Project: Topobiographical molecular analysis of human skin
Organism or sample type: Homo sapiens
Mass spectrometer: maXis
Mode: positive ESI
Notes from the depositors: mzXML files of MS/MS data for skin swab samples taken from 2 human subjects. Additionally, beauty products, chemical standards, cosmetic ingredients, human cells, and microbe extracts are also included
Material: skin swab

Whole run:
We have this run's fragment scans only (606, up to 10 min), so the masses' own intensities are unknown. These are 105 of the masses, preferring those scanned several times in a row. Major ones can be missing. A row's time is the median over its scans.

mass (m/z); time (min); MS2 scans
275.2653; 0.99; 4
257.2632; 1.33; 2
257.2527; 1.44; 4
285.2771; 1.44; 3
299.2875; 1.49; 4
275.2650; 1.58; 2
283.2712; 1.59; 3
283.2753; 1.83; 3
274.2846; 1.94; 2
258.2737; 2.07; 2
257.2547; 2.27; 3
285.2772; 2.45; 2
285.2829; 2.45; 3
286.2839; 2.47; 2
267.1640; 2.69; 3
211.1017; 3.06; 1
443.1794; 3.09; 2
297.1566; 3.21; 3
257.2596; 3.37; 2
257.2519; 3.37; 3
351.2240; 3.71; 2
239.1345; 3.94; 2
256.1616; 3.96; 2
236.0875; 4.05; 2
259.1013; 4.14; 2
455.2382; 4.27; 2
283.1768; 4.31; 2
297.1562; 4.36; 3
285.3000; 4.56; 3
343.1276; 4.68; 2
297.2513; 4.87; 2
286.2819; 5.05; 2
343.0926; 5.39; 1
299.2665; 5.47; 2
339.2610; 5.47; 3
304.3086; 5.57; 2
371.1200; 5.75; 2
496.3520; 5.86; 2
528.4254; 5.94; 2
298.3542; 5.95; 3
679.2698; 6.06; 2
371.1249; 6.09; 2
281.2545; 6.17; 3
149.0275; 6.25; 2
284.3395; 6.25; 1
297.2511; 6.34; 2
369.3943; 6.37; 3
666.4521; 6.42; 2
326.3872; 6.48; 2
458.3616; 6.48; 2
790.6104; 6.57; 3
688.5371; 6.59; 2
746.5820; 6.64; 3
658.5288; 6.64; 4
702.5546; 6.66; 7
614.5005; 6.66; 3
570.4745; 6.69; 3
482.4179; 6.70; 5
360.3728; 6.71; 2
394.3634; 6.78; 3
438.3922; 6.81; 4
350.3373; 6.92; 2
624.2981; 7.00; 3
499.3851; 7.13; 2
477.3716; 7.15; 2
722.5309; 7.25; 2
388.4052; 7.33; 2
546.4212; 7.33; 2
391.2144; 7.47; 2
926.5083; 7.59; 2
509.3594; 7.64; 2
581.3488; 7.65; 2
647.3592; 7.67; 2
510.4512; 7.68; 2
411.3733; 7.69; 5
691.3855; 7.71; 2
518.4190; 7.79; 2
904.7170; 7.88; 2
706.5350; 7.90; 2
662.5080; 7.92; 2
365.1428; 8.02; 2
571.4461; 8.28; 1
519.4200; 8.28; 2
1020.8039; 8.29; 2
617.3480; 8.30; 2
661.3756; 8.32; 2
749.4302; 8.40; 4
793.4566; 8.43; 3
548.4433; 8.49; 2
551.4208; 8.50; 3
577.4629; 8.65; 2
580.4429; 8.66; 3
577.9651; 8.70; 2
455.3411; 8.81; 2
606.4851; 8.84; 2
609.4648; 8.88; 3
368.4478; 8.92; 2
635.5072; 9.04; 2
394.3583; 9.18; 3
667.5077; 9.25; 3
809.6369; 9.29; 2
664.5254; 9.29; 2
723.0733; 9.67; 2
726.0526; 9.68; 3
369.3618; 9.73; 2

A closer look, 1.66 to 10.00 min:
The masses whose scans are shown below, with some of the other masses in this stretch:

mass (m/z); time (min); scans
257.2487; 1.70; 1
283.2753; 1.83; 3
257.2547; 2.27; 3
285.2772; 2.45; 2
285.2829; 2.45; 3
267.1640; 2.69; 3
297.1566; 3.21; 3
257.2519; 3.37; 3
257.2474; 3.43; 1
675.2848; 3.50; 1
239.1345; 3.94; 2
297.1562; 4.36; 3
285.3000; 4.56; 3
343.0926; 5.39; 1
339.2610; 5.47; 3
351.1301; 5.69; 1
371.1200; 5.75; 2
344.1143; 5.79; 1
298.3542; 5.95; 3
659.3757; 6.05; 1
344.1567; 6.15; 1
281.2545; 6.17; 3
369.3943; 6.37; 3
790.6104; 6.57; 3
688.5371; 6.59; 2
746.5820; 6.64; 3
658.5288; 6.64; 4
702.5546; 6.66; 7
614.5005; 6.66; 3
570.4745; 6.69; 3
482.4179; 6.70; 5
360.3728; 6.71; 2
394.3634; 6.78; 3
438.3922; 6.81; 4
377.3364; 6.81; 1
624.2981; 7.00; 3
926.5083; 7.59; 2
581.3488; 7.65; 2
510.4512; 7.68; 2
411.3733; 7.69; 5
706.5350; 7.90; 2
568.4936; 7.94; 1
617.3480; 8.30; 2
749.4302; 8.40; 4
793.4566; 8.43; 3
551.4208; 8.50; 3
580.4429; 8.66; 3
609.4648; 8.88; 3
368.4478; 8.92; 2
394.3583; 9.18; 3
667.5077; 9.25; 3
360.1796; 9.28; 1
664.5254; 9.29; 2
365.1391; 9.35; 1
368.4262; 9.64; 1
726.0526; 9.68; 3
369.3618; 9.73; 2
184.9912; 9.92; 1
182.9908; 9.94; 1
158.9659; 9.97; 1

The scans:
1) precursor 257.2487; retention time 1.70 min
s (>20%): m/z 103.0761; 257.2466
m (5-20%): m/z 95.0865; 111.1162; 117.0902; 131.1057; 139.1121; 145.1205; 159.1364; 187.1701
Ion formula probably C16H33O2+. Class: Fatty Acyls.
Peaks:
- 95.0865 = C7H11+
- 103.0761 = C5H11O2+ (C11H22 lost)
- 111.1162 = C8H15+ (C8H18O2 lost)
- 117.0902 = C6H13O2+ (C10H20 lost)
- 131.1057 = C7H15O2+ (C9H18 lost)
- 139.1121 = C9H15O+
- 145.1205 = C8H17O2+ (C8H16 lost)
- 159.1364 = C9H19O2+ (C7H14 lost)
- 187.1701 = C11H23O2+ (C5H10 lost)
- 257.2466 = C16H33O2+ precursor

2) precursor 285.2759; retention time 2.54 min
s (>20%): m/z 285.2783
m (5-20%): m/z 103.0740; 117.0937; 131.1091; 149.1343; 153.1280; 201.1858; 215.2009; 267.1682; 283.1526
Ion formula probably C18H37O2+.

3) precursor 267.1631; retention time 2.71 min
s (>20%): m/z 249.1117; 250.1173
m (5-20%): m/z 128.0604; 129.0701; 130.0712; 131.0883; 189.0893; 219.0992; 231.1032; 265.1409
Likely metal adduct ion.

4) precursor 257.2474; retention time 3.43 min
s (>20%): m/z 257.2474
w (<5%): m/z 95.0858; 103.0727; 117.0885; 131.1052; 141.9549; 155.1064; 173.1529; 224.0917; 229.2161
Ion formula probably C16H33O2+.

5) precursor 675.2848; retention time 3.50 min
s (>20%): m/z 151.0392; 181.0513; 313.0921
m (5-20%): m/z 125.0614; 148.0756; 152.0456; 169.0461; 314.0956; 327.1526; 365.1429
Ion formula probably C34H44NO13+. The selected precursor is its M+1 isotope peak.

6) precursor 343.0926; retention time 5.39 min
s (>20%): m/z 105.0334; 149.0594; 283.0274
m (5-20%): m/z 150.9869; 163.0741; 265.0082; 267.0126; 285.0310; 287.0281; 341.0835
Probably not a sample metabolite as such: calcium adduct ion, CaC14H23O5S+.

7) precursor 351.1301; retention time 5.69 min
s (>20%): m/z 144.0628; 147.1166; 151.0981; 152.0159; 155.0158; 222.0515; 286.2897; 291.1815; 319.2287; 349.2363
Ion formula probably C18H20N2NaO4+. Another ion of the same compound would help confirm this.

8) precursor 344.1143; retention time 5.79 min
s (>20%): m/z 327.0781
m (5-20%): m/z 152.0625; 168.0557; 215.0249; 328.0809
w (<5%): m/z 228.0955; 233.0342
Probably not a sample metabolite as such: calcium adduct ion, CaC14H24O7+.

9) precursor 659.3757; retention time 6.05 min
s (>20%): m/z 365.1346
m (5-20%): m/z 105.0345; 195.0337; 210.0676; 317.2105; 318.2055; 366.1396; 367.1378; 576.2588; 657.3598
Ion formula probably C32H55N2O12+. Another ion of the same compound would help confirm this.
Peaks:
- 105.0345 = C7H5O+
- 317.2105 = C20H29O3+
- 318.2055 = C19H28NO3+
- 365.1346 = C10H25N2O12+

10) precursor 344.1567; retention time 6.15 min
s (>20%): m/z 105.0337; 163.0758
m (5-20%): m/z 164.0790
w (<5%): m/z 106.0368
[M+H]+ of C20H22O5; best candidate, uncertain: Di(propylene glycol) dibenzoate, CC(COCC(C)OC(=O)c1ccccc1)OC(=O)c1ccccc1. Class: Benzene and substituted derivatives. The selected precursor is its M+1 isotope peak.

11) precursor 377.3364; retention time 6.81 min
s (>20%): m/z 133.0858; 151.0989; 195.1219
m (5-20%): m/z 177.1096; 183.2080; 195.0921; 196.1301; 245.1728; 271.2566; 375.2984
Ion formula probably C20H45N2O4+. Another ion of the same compound would help confirm this.

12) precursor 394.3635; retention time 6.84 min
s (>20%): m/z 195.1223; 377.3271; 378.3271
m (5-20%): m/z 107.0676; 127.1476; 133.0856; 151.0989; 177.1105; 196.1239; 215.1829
Ion formula probably C23H49NNaO2+. Another ion of the same compound would help confirm this.

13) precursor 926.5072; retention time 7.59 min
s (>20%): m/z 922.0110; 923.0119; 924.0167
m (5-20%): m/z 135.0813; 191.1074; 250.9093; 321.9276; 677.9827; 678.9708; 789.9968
Ion formula probably C47H76NO17+. This scan alone may not settle the call. Much of the strong signal is not assigned to this ion.

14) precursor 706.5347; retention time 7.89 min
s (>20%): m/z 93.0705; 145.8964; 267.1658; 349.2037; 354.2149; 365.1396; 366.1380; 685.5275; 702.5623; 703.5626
Ion formula probably C38H77NO8P+. This scan alone may not settle the call.

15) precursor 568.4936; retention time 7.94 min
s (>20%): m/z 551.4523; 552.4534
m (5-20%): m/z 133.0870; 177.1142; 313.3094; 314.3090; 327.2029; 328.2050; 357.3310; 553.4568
Ion formula probably C34H66NO5+. Another ion of the same compound would help confirm this.

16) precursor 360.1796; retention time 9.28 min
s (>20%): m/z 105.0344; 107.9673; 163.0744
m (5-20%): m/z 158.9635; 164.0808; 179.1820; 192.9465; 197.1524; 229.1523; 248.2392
[M+NH4]+ of C20H22O5; probably Di(propylene glycol) dibenzoate, CC(COCC(C)OC(=O)c1ccccc1)OC(=O)c1ccccc1 or a near isomer. Class: Benzene and substituted derivatives.
Peaks:
- 105.0344 = C7H5O+
- 163.0744 = C10H11O2+ (C10H15NO3 lost)
- 197.1524 = C12H21O2+ (C8H5NO3 lost)
Ranked candidates for C20H22O5 [M+NH4]+:
- 0.33 Di(propylene glycol) dibenzoate, CC(COCC(C)OC(=O)c1ccccc1)OC(=O)c1ccccc1
- 0.14 2-(2-benzoyloxypropoxy)propyl benzoate, CC(COC(=O)c1ccccc1)OCC(C)OC(=O)c1ccccc1
- 0.06 2-(1-benzoyloxypropan-2-yloxy)propyl benzoate, CC(COC(=O)c1ccccc1)OC(C)COC(=O)c1ccccc1
- 0.04 3-(3-benzoyloxypropoxy)propyl benzoate, O=C(OCCCOCCCOC(=O)c1ccccc1)c1ccccc1
- 0.43 something else

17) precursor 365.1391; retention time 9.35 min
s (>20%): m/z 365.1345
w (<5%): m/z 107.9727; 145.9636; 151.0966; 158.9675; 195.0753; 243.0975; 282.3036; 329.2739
Ion formula probably C20H22NaO5+. This scan alone may not settle the call.
Peaks:
- 151.0966 = C6H15O4+
- 195.0753 = C12H12NaO+ (C8H10O4 lost)
- 365.1345 = C20H22NaO5+ precursor

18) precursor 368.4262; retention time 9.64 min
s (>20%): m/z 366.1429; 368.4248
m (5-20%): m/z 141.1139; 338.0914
Ion formula probably C25H54N+.

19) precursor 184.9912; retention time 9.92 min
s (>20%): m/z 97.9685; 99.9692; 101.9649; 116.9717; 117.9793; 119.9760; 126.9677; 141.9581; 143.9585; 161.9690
Likely inorganic or metal-containing ion.

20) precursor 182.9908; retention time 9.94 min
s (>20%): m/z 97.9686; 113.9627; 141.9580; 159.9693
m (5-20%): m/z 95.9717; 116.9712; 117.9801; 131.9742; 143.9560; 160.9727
Likely inorganic or metal-containing ion.

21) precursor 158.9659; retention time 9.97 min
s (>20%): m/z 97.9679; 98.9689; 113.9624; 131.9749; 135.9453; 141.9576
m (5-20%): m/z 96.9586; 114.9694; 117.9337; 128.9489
Likely salt cluster ion.

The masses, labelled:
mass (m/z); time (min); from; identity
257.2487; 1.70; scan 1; tentatively C16H33O2+
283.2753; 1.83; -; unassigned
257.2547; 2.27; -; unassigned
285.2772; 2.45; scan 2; tentatively C18H37O2+
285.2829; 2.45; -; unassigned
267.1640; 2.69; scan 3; probably a metal adduct ion
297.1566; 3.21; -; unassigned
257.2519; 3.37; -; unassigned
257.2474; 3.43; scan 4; tentatively C16H33O2+
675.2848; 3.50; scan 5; perhaps an isotope peak of C34H44NO13+
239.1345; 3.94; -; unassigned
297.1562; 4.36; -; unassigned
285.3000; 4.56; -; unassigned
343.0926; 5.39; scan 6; probably a calcium adduct ion
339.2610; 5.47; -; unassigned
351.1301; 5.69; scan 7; tentatively C18H20N2NaO4+
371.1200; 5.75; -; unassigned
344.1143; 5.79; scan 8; probably a calcium adduct ion
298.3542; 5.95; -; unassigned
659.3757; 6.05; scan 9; tentatively C32H55N2O12+
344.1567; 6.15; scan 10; perhaps an isotope peak of C20H23O5+
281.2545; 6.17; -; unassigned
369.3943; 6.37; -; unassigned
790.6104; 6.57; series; probably an ethoxylated polymer, in a series with steps of C2H4O
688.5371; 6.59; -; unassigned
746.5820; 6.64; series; probably an ethoxylated polymer, in a series with steps of C2H4O
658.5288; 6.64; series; probably an ethoxylated polymer, in a series with steps of C2H4O
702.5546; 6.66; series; probably an ethoxylated polymer, in a series with steps of C2H4O
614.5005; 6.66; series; probably an ethoxylated polymer, in a series with steps of C2H4O
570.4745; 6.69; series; probably an ethoxylated polymer, in a series with steps of C2H4O
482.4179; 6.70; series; probably an ethoxylated polymer, in a series with steps of C2H4O
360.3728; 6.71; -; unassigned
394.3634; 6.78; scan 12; tentatively C23H49NNaO2+, in a PEG-type series, so probably a contaminant
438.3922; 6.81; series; probably an ethoxylated polymer, in a series with steps of C2H4O
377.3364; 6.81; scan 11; tentatively C20H45N2O4+
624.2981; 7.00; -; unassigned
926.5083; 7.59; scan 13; tentatively C47H76NO17+ (the spectrum may be mixed)
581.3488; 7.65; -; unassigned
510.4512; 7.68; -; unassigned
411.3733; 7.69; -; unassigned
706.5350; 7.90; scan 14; tentatively C38H77NO8P+
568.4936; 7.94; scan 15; tentatively C34H66NO5+
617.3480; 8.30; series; probably an ethoxylated polymer, in a series with steps of C2H4O
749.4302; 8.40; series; probably an ethoxylated polymer, in a series with steps of C2H4O
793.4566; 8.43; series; probably an ethoxylated polymer, in a series with steps of C2H4O
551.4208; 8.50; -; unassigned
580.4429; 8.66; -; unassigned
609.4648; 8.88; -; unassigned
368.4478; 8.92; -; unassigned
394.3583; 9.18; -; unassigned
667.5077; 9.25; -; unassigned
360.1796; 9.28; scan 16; likely Di(propylene glycol) dibenzoate or an isomer, C20H22O5 [M+NH4]+, usually a lab contaminant
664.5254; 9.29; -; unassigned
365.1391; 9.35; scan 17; tentatively C20H22NaO5+
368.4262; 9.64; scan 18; tentatively C25H54N+
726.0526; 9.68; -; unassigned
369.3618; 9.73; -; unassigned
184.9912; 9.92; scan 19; probably an inorganic or metal-containing ion
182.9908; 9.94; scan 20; probably an inorganic or metal-containing ion
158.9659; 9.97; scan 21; probably a salt cluster ion